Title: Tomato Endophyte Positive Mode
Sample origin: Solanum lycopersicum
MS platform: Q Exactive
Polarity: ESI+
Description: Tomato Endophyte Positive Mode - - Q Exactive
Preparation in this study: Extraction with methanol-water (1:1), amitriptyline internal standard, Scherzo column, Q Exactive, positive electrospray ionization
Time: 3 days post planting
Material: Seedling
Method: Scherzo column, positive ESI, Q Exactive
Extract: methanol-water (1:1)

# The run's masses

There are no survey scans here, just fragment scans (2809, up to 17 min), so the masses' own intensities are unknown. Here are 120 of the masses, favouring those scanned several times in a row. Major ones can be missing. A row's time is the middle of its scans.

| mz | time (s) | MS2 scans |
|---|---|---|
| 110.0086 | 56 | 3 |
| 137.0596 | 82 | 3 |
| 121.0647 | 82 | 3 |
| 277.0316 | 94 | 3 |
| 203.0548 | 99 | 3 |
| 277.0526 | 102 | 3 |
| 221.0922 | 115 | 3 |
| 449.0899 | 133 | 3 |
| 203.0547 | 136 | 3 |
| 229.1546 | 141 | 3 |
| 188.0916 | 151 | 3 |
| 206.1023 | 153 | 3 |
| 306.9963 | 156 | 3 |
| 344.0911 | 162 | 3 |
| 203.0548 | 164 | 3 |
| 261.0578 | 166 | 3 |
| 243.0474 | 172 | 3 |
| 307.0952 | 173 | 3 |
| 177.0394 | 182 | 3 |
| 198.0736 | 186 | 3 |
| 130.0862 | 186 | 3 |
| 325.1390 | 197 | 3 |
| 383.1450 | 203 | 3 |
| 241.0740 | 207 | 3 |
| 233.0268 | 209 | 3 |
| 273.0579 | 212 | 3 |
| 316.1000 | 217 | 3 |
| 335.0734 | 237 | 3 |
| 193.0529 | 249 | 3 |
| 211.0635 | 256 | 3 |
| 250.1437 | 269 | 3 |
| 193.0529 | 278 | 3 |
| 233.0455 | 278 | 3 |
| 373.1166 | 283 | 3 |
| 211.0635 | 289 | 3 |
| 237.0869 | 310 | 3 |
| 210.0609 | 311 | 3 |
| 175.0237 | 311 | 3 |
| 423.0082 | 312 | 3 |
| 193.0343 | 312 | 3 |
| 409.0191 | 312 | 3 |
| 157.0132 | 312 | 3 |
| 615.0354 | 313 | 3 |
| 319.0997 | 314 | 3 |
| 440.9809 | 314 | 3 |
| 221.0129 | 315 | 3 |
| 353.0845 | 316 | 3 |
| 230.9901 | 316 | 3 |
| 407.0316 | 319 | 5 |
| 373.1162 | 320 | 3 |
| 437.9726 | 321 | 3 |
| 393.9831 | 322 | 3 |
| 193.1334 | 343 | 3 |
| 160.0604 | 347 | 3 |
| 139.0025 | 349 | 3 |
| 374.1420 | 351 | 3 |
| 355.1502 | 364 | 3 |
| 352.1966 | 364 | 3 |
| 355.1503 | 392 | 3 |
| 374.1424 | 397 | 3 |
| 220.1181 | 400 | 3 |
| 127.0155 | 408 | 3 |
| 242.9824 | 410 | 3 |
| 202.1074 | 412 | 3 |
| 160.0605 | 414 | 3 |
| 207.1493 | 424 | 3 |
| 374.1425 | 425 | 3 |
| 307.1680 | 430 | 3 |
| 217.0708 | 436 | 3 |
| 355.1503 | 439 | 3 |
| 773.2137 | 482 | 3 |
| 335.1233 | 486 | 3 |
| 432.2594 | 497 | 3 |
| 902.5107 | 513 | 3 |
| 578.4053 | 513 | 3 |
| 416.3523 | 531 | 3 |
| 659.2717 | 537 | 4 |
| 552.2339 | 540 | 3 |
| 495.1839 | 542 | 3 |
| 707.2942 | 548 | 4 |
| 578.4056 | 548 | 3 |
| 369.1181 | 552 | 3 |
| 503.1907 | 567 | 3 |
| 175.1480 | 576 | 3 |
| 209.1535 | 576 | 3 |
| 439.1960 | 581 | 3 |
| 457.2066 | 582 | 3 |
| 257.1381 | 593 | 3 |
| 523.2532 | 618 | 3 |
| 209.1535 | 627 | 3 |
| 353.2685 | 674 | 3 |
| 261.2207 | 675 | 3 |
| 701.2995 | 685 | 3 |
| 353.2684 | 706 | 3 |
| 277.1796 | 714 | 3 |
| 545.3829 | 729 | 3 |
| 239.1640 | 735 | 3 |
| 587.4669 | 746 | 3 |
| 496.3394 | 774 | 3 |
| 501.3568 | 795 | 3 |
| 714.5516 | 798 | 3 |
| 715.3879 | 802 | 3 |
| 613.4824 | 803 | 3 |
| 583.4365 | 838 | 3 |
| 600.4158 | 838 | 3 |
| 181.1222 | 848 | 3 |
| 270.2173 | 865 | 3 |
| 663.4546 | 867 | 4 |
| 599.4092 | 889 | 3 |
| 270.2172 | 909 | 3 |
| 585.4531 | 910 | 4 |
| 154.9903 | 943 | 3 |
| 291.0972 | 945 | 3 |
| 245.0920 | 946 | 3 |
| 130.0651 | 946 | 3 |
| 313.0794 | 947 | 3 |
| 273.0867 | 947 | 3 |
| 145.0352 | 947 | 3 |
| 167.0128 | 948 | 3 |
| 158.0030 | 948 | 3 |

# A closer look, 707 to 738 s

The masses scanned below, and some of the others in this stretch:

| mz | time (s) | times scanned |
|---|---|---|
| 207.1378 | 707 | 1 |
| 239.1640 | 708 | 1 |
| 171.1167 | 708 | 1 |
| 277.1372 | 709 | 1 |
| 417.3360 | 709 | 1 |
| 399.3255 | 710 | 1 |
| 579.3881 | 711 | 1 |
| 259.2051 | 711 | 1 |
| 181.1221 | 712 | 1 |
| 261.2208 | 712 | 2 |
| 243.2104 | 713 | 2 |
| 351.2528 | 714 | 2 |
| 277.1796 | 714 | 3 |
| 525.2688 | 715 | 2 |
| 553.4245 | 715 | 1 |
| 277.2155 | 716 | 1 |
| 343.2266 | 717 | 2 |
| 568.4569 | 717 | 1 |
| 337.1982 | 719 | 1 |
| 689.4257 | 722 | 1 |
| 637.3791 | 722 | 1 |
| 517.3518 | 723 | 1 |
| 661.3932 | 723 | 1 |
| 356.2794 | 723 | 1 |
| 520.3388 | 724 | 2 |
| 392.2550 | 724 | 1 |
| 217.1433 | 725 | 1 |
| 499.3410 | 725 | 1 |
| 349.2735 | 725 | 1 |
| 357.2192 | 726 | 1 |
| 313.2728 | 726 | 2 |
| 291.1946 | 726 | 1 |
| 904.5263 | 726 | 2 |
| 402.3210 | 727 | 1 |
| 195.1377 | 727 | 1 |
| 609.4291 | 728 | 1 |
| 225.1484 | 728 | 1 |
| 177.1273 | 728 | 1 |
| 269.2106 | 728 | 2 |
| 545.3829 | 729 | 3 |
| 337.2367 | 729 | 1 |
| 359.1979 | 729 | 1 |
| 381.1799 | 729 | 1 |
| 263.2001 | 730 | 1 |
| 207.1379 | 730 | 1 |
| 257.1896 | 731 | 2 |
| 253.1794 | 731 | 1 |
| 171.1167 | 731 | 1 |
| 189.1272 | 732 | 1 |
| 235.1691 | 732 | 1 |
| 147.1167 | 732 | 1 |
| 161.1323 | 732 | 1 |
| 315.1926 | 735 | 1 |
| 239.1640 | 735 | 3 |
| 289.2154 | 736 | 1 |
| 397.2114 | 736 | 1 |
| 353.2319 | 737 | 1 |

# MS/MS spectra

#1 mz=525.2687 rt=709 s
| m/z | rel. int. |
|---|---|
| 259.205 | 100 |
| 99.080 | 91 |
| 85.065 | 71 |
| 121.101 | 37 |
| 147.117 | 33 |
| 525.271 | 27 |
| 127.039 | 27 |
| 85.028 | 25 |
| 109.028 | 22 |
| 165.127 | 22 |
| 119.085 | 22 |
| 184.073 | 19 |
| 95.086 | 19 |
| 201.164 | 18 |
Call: The ion is C27H41O10+. This scan alone may not settle the call.
Peak formulas, by exact mass:
- 85.028 C4H5O2+
- 85.065 C5H9O+
- 95.086 C7H11+
- 99.080 C6H11O+
- 109.028 C6H5O2+
- 119.085 C9H11+
- 121.101 C9H13+
- 127.039 C6H7O3+
- 147.117 C11H15+
- 165.127 C11H17O+
- 201.164 C15H21+
- 259.205 C18H27O+
- 525.271 C27H41O10+ precursor

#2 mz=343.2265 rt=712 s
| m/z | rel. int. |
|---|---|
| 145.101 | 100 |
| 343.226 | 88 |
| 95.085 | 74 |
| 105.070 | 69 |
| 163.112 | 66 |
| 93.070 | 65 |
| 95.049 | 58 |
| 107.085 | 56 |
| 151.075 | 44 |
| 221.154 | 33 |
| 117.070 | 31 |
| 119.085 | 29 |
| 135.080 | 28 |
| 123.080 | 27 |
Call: The ion is C22H31O3+.
Peak formulas, by exact mass:
- 93.070 C7H9+
- 95.049 C6H7O+
- 95.085 C7H11+
- 105.070 C8H9+
- 107.085 C8H11+
- 117.070 C9H9+
- 119.085 C9H11+
- 123.080 C8H11O+
- 135.080 C9H11O+
- 145.101 C11H13+
- 151.075 C9H11O2+
- 163.112 C11H15O+
- 221.154 C14H21O2+
- 343.226 C22H31O3+ precursor

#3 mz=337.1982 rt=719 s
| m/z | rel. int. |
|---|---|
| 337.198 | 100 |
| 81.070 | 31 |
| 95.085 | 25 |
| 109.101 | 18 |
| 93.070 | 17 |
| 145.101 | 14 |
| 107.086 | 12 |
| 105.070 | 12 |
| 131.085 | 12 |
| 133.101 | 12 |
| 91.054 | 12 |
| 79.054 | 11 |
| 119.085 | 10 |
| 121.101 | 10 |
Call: Best ion formula, uncertain: C17H30NaO5+.
Peak formulas, by exact mass:
- 79.054 C6H7+
- 81.070 C6H9+
- 91.054 C7H7+
- 93.070 C7H9+
- 95.085 C7H11+
- 105.070 C8H9+
- 107.086 C8H11+
- 109.101 C8H13+
- 119.085 C9H11+
- 121.101 C9H13+
- 131.085 C10H11+
- 133.101 C10H13+
- 145.101 C11H13+
- 337.198 C17H30NaO5+ precursor

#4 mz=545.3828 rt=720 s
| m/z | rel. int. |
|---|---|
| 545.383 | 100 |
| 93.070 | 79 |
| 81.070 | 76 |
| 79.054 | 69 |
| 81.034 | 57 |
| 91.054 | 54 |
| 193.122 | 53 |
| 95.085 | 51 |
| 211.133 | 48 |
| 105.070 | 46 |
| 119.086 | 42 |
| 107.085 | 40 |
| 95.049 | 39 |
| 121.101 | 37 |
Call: The ion is C33H53O6+.
Peak formulas, by exact mass:
- 79.054 C6H7+
- 81.034 C5H5O+
- 81.070 C6H9+
- 91.054 C7H7+
- 93.070 C7H9+
- 95.049 C6H7O+
- 95.085 C7H11+
- 105.070 C8H9+
- 107.085 C8H11+
- 119.086 C9H11+
- 121.101 C9H13+
- 193.122 C12H17O2+
- 211.133 C12H19O3+
- 545.383 C33H53O6+ precursor

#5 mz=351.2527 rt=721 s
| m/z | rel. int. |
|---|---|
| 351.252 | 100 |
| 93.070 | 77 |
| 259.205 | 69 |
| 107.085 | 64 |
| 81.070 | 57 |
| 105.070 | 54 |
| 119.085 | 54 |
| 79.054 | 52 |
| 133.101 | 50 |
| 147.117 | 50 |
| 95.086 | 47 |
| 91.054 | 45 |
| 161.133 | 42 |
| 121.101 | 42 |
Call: C21H35O4+; most likely C21H34O4 as [M+H]+. No structure assigned.
Peak formulas, by exact mass:
- 79.054 C6H7+
- 81.070 C6H9+
- 91.054 C7H7+
- 93.070 C7H9+
- 95.086 C7H11+
- 105.070 C8H9+
- 107.085 C8H11+
- 119.085 C9H11+
- 121.101 C9H13+
- 133.101 C10H13+
- 147.117 C11H15+
- 161.133 C12H17+
- 259.205 C18H27O+
- 351.252 C21H35O4+ precursor

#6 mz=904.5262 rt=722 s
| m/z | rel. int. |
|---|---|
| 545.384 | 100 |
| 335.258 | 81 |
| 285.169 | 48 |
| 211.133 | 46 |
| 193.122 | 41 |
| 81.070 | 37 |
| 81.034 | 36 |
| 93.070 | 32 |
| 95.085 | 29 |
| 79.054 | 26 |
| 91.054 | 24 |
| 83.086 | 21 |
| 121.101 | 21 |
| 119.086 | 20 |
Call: C45H78NO17+; most likely C45H74O17 as [M+NH4]+. No structure assigned.
Peak formulas, by exact mass:
- 79.054 C6H7+
- 81.034 C5H5O+
- 81.070 C6H9+
- 83.086 C6H11+
- 91.054 C7H7+
- 93.070 C7H9+
- 95.085 C7H11+
- 119.086 C9H11+
- 121.101 C9H13+
- 193.122 C12H17O2+
- 211.133 C12H19O3+
- 285.169 C15H25O5+
- 335.258 C21H35O3+
- 545.384 C33H53O6+

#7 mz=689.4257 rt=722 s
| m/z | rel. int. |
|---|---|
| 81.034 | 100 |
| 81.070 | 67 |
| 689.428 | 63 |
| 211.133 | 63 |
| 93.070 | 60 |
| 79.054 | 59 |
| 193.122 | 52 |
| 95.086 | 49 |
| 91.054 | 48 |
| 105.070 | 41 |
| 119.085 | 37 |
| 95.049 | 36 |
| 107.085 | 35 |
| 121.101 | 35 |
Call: Candidate ion formulas, none certain: C39H61O10+, score 0.75. Top candidate: [M+H]+ of C39H60O10. Assuming C39H61O10+: assigned ions: 211.133 C12H19O3+, 193.122 C12H17O2+, 121.101 C9H13+, 119.085 C9H11+, 107.085 C8H11+, 105.070 C8H9+, 95.086 C7H11+, 95.049 C6H7O+, 93.070 C7H9+, 91.054 C7H7+, 81.070 C6H9+, 81.034 C5H5O+, 79.054 C6H7+.

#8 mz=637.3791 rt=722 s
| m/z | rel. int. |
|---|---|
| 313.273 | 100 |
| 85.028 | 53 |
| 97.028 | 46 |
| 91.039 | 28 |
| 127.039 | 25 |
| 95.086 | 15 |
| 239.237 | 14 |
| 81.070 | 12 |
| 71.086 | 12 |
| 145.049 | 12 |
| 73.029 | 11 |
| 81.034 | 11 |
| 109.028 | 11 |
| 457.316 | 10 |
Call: Best ion formula, uncertain: C31H57O13+.
Peak formulas, by exact mass:
- 71.086 C5H11+
- 73.029 C3H5O2+
- 81.034 C5H5O+
- 81.070 C6H9+
- 85.028 C4H5O2+
- 91.039 C3H7O3+
- 95.086 C7H11+
- 97.028 C5H5O2+
- 109.028 C6H5O2+
- 127.039 C6H7O3+
- 145.049 C6H9O4+
- 239.237 C16H31O+
- 313.273 C19H37O3+
- 457.316 C25H45O7+

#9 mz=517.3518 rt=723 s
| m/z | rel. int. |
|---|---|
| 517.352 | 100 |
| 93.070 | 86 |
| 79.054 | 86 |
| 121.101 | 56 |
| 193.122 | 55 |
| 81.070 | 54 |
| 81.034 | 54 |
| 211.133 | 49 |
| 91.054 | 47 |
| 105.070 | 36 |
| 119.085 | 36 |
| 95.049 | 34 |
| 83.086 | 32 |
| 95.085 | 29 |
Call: The ion is C31H49O6+.
Peak formulas, by exact mass:
- 79.054 C6H7+
- 81.034 C5H5O+
- 81.070 C6H9+
- 83.086 C6H11+
- 91.054 C7H7+
- 93.070 C7H9+
- 95.049 C6H7O+
- 95.085 C7H11+
- 105.070 C8H9+
- 119.085 C9H11+
- 121.101 C9H13+
- 193.122 C12H17O2+
- 211.133 C12H19O3+
- 517.352 C31H49O6+ precursor

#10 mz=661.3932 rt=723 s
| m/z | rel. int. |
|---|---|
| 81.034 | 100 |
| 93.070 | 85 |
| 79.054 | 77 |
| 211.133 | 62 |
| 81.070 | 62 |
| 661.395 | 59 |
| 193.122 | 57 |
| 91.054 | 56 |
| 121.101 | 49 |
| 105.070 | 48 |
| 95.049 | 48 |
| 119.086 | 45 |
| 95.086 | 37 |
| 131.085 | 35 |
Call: The ion is C37H57O10+.
Peak formulas, by exact mass:
- 79.054 C6H7+
- 81.034 C5H5O+
- 81.070 C6H9+
- 91.054 C7H7+
- 93.070 C7H9+
- 95.049 C6H7O+
- 95.086 C7H11+
- 105.070 C8H9+
- 119.086 C9H11+
- 121.101 C9H13+
- 131.085 C10H11+
- 193.122 C12H17O2+
- 211.133 C12H19O3+
- 661.395 C37H57O10+ precursor

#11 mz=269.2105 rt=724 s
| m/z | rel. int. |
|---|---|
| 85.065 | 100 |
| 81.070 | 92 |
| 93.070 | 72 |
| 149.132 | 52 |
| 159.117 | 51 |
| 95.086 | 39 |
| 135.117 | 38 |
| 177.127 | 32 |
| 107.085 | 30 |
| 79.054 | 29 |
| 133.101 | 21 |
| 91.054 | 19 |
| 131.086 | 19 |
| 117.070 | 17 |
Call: Best ion formula, uncertain: C16H29O3+.
Peak formulas, by exact mass:
- 79.054 C6H7+
- 81.070 C6H9+
- 85.065 C5H9O+
- 91.054 C7H7+
- 93.070 C7H9+
- 95.086 C7H11+
- 107.085 C8H11+
- 117.070 C9H9+
- 131.086 C10H11+
- 133.101 C10H13+
- 135.117 C10H15+
- 149.132 C11H17+

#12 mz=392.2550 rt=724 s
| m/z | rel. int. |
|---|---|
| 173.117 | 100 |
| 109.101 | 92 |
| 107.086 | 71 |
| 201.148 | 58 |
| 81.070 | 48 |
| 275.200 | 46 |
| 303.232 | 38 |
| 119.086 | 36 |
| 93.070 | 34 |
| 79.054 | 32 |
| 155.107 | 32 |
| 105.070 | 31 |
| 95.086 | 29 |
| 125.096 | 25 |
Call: By mass alone: 173.117 C9H17O3+, 155.107 C9H15O2+, 125.096 C8H13O+, 119.086 C9H11+, 109.101 C8H13+, 107.086 C8H11+, 105.070 C8H9+, 95.086 C7H11+, 93.070 C7H9+, 81.070 C6H9+, 79.054 C6H7+. Candidate ion formulas, none certain: C21H34N3O4+, score 0.15.

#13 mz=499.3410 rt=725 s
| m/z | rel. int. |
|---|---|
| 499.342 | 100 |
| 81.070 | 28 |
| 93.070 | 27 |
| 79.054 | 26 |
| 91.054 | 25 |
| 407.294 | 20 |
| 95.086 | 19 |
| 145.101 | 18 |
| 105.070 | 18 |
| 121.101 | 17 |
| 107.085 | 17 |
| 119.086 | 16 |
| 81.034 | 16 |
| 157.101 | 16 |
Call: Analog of Cholic Acid, Methyl Ester (COC(=O)CCC(C)C1CCC2C3C(O)CC4CC(O)CCC4(C)C3CC(O)C12C); mass difference +76.0313, +C6H4. (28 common, 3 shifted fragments) Likely C31H46O5, observed as [M+H]+. Treat the relationship as a lead only.
Peak formulas, by exact mass:
- 79.054 C6H7+
- 81.070 C6H9+
- 91.054 C7H7+
- 93.070 C7H9+
- 95.086 C7H11+
- 105.070 C8H9+
- 107.085 C8H11+
- 119.086 C9H11+
- 121.101 C9H13+
- 145.101 C11H13+
- 157.101 C12H13+
- 499.342 C31H47O5+ precursor

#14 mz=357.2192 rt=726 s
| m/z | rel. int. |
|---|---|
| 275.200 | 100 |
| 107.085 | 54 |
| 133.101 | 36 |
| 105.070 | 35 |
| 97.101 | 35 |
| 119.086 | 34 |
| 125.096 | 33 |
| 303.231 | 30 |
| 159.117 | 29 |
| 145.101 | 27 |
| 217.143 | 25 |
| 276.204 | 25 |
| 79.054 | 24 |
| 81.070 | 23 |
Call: By mass alone: 159.117 C12H15+, 145.101 C11H13+, 133.101 C10H13+, 125.096 C8H13O+, 119.086 C9H11+, 107.085 C8H11+, 105.070 C8H9+, 97.101 C7H13+, 81.070 C6H9+, 79.054 C6H7+.

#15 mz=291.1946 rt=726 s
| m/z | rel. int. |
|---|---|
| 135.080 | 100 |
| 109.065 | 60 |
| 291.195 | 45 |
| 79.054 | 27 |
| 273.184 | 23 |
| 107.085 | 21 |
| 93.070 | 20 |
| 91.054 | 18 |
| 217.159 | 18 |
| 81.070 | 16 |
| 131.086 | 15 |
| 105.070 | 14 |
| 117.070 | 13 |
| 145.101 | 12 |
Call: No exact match. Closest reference: nandrolone, CC12CCC3C4=C(CCC3C1CCC2O)CC(=O)CC4 ([M+H]+ 275.2006), shifted by +15.9949 (+O). 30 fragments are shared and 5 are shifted. Likely C18H26O3, observed as [M+H]+. Probably an extra oxygen (hydroxylated or oxidized form); the site is not known. The scaffold is a hypothesis.
Peak formulas, by exact mass:
- 79.054 C6H7+
- 81.070 C6H9+
- 91.054 C7H7+
- 93.070 C7H9+
- 105.070 C8H9+
- 107.085 C8H11+
- 109.065 C7H9O+
- 117.070 C9H9+
- 131.086 C10H11+
- 135.080 C9H11O+
- 145.101 C11H13+
- 273.184 C18H25O2+
- 291.195 C18H27O3+ precursor

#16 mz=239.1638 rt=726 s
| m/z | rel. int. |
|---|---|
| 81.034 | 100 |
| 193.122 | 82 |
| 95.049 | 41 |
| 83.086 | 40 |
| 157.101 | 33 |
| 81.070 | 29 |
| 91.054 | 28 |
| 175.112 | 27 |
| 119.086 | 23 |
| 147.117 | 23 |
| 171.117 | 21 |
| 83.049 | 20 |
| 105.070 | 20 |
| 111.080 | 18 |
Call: The ion is C14H23O3+.
Peak formulas, by exact mass:
- 81.034 C5H5O+
- 81.070 C6H9+
- 83.049 C5H7O+
- 83.086 C6H11+
- 91.054 C7H7+
- 95.049 C6H7O+
- 105.070 C8H9+
- 111.080 C7H11O+
- 119.086 C9H11+
- 147.117 C11H15+
- 157.101 C12H13+
- 171.117 C13H15+
- 175.112 C12H15O+
- 193.122 C12H17O2+

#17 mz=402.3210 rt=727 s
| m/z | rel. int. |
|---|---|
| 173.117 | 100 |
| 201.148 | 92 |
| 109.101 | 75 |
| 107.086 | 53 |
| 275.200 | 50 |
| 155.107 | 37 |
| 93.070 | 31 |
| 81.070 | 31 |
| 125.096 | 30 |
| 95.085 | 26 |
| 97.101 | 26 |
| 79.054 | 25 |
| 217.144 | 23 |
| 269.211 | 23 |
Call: Best ion formula, uncertain: C22H44NO5+.
Peak formulas, by exact mass:
- 79.054 C6H7+
- 81.070 C6H9+
- 93.070 C7H9+
- 95.085 C7H11+
- 97.101 C7H13+
- 107.086 C8H11+
- 109.101 C8H13+
- 125.096 C8H13O+
- 155.107 C9H15O2+
- 173.117 C9H17O3+
- 201.148 C11H21O3+
- 217.144 C11H21O4+
- 269.211 C16H29O3+

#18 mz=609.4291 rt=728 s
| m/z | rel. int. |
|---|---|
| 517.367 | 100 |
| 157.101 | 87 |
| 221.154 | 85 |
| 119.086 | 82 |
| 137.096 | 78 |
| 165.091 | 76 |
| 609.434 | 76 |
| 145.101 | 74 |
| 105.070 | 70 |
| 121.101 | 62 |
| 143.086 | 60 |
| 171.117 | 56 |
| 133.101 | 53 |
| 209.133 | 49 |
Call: Candidate ion formulas, none certain: C42H57O3+, score 0.72. Top candidate: [M+H]+ of C42H56O3. Assuming C42H57O3+: peaks explained: 517.367 C35H49O3+, 221.154 C14H21O2+, 209.133 C16H17+, 171.117 C13H15+, 165.091 C10H13O2+, 157.101 C12H13+, 145.101 C11H13+, 143.086 C11H11+, 137.096 C9H13O+, 133.101 C10H13+, 121.101 C9H13+, 119.086 C9H11+, 105.070 C8H9+.

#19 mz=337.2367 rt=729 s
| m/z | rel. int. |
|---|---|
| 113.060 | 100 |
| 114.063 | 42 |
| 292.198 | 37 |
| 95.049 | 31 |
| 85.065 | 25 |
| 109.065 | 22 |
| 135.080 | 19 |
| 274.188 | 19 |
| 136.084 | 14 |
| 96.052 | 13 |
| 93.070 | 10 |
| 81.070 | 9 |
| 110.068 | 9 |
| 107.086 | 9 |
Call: C20H33O4+; most likely C20H32O4 as [M+H]+. No structure assigned.
Peak formulas, by exact mass:
- 81.070 C6H9+
- 85.065 C5H9O+
- 93.070 C7H9+
- 95.049 C6H7O+
- 107.086 C8H11+
- 109.065 C7H9O+
- 113.060 C6H9O2+
- 135.080 C9H11O+

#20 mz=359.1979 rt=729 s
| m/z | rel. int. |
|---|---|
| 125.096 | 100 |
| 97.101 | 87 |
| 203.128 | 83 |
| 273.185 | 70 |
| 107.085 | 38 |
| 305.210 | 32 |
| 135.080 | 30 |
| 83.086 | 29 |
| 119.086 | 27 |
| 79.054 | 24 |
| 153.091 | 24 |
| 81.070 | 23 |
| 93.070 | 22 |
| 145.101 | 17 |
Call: By mass alone: 145.101 C11H13+, 135.080 C9H11O+, 125.096 C8H13O+, 119.086 C9H11+, 107.085 C8H11+, 97.101 C7H13+, 93.070 C7H9+, 83.086 C6H11+, 81.070 C6H9+, 79.054 C6H7+. Candidate ion formulas, none certain: C18H32O5P+, score 0.49.

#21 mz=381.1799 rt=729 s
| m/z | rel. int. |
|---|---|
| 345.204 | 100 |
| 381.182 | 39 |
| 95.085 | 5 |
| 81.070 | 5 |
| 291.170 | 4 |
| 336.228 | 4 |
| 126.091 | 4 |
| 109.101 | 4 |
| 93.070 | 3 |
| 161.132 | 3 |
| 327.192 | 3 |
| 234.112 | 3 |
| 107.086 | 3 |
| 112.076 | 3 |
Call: Neutral losses: HCl to 345.204. By mass alone: 95.085 C7H11+.

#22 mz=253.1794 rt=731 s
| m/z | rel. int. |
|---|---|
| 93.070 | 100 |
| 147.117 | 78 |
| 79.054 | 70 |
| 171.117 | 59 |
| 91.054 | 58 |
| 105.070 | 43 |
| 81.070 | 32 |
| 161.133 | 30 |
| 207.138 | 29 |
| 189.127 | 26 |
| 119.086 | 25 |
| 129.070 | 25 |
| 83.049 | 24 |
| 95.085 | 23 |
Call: The ion is C15H25O3+.
Peak formulas, by exact mass:
- 79.054 C6H7+
- 81.070 C6H9+
- 83.049 C5H7O+
- 91.054 C7H7+
- 93.070 C7H9+
- 95.085 C7H11+
- 105.070 C8H9+
- 119.086 C9H11+
- 129.070 C10H9+
- 147.117 C11H15+
- 161.133 C12H17+
- 171.117 C13H15+
- 189.127 C13H17O+
- 207.138 C13H19O2+

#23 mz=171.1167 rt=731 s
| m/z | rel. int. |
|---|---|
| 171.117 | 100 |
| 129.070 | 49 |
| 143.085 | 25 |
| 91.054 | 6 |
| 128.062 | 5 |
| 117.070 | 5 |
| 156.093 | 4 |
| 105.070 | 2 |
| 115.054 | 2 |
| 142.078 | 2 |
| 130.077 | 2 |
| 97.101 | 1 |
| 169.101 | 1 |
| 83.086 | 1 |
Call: The ion is C13H15+.
Peak formulas, by exact mass:
- 91.054 C7H7+
- 105.070 C8H9+
- 115.054 C9H7+
- 117.070 C9H9+
- 128.062 C10H8+•
- 129.070 C10H9+
- 143.085 C11H11+
- 171.117 C13H15+ precursor

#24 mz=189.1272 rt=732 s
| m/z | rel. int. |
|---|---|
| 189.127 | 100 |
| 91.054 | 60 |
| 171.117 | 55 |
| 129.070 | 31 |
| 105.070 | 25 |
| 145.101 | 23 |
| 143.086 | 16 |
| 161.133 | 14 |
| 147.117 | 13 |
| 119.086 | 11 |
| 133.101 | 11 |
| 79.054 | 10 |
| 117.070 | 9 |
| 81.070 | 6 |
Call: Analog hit: Dihydrojasmonic Acid | CCCCCC1C(=O)CCC1CC(=O)O | [M+H-2H2O]+ | delta +12.0000 | +C. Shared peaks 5, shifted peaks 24. Ion formula C13H17O+. The formula is firmer than the structure.
Peak formulas, by exact mass:
- 79.054 C6H7+
- 81.070 C6H9+
- 91.054 C7H7+
- 105.070 C8H9+
- 117.070 C9H9+
- 119.086 C9H11+
- 129.070 C10H9+
- 133.101 C10H13+
- 143.086 C11H11+
- 145.101 C11H13+
- 147.117 C11H15+
- 161.133 C12H17+
- 171.117 C13H15+
- 189.127 C13H17O+ precursor

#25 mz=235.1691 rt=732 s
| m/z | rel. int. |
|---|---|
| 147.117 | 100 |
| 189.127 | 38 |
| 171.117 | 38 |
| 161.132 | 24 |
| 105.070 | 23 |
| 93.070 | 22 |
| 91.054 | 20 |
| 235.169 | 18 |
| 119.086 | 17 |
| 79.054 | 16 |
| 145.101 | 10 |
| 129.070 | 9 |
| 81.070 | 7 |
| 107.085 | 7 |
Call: The ion is C15H23O2+.
Peak formulas, by exact mass:
- 79.054 C6H7+
- 81.070 C6H9+
- 91.054 C7H7+
- 93.070 C7H9+
- 105.070 C8H9+
- 107.085 C8H11+
- 119.086 C9H11+
- 129.070 C10H9+
- 145.101 C11H13+
- 147.117 C11H15+
- 161.132 C12H17+
- 171.117 C13H15+
- 189.127 C13H17O+
- 235.169 C15H23O2+ precursor

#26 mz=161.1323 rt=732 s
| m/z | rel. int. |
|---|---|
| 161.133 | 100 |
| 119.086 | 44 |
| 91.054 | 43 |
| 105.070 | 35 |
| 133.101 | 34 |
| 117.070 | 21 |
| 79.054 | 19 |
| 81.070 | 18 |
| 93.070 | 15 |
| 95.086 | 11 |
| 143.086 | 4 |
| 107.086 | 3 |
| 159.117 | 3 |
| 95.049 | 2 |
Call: The ion is C12H17+.
Peak formulas, by exact mass:
- 79.054 C6H7+
- 81.070 C6H9+
- 91.054 C7H7+
- 93.070 C7H9+
- 95.086 C7H11+
- 105.070 C8H9+
- 107.086 C8H11+
- 117.070 C9H9+
- 119.086 C9H11+
- 133.101 C10H13+
- 161.133 C12H17+ precursor

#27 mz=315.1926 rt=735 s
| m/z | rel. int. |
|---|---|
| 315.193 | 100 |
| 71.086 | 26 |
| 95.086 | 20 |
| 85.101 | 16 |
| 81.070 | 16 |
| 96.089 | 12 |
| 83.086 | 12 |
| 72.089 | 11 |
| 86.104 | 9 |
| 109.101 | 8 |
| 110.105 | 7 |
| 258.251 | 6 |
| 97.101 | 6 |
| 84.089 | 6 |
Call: The ion is C18H28NaO3+. This ion alone may not settle the call.
Peak formulas, by exact mass:
- 71.086 C5H11+
- 81.070 C6H9+
- 83.086 C6H11+
- 85.101 C6H13+
- 95.086 C7H11+
- 97.101 C7H13+
- 109.101 C8H13+
- 315.193 C18H28NaO3+ precursor

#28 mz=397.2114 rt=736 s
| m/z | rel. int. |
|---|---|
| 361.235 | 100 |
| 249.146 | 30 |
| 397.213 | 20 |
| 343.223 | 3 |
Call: C20H35ClNaO4+; most likely C20H35ClO4 as [M+Na]+. No structure assigned.
Peak formulas, by exact mass:
- 249.146 C13H22NaO3+
- 361.235 C20H34NaO4+
- 397.213 C20H35ClNaO4+ precursor

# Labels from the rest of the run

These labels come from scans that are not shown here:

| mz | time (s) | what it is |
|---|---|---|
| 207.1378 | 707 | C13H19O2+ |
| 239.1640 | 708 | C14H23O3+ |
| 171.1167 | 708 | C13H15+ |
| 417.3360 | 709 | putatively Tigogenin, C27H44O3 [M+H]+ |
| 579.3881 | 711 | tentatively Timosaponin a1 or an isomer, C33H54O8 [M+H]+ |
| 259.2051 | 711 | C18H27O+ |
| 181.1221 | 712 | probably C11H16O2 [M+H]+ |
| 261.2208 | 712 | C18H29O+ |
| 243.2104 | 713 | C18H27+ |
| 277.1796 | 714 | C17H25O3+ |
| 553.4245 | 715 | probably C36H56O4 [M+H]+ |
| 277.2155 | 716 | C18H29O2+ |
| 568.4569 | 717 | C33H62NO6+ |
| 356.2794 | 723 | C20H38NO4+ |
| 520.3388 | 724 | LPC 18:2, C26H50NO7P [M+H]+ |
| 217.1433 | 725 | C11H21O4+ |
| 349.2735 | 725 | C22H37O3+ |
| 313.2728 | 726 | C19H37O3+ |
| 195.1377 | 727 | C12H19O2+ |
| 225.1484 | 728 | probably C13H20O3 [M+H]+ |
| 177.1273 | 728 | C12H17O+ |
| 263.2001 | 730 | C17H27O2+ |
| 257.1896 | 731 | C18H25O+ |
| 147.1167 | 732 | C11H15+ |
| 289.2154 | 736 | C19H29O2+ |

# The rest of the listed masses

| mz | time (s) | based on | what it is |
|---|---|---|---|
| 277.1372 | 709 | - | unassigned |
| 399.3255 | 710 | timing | probably [M+H-H2O]+ of the molecule that gives 417.3360 (putatively Tigogenin) |
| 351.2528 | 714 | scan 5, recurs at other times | probably C21H34O4 [M+H]+ (perhaps background, or a peak's tail) |
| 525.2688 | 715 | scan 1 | probably C27H41O10+ |
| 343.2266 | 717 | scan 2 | C22H31O3+ |
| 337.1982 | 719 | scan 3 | tentatively C17H30NaO5+ |
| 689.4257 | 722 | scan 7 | unassigned |
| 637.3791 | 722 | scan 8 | tentatively C31H57O13+ |
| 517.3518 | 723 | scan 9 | C31H49O6+ |
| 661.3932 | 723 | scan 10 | C37H57O10+ |
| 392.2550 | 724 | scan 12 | unassigned |
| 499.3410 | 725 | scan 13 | probably C31H46O5 [M+H]+ |
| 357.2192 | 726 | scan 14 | unassigned |
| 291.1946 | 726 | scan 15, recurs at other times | probably C18H26O3 [M+H]+ (perhaps background, or a peak's tail) |
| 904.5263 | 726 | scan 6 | probably C45H74O17 [M+NH4]+ |
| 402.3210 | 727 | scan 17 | tentatively C22H44NO5+ |
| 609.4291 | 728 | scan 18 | unassigned |
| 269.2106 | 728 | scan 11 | tentatively C16H29O3+ |
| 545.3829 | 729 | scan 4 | C33H53O6+ |
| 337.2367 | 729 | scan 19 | probably C20H32O4 [M+H]+ |
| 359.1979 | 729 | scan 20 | unassigned |
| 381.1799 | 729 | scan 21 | unassigned |
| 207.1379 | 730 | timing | probably [M+H-H2O]+ of the molecule that gives 225.1484 (C13H20O3) |
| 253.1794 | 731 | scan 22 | C15H25O3+ |
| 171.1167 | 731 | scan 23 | C13H15+ |
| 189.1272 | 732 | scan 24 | C13H17O+ |
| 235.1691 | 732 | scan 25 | C15H23O2+ |
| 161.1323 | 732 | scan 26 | C12H17+ |
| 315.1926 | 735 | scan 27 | probably C18H28NaO3+ |
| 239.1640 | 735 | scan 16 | C14H23O3+ |
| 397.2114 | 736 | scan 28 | probably C20H35ClO4 [M+Na]+ |
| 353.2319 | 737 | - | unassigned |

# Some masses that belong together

- At 709 s, 2 masses probably come from one molecule, putatively Tigogenin (C27H44O3): 417.3360 [M+H]+ and 399.3255 [M+H-H2O]+.
- At 728 s, 2 masses probably come from one molecule, C13H20O3: 225.1484 [M+H]+ and 207.1379 [M+H-H2O]+.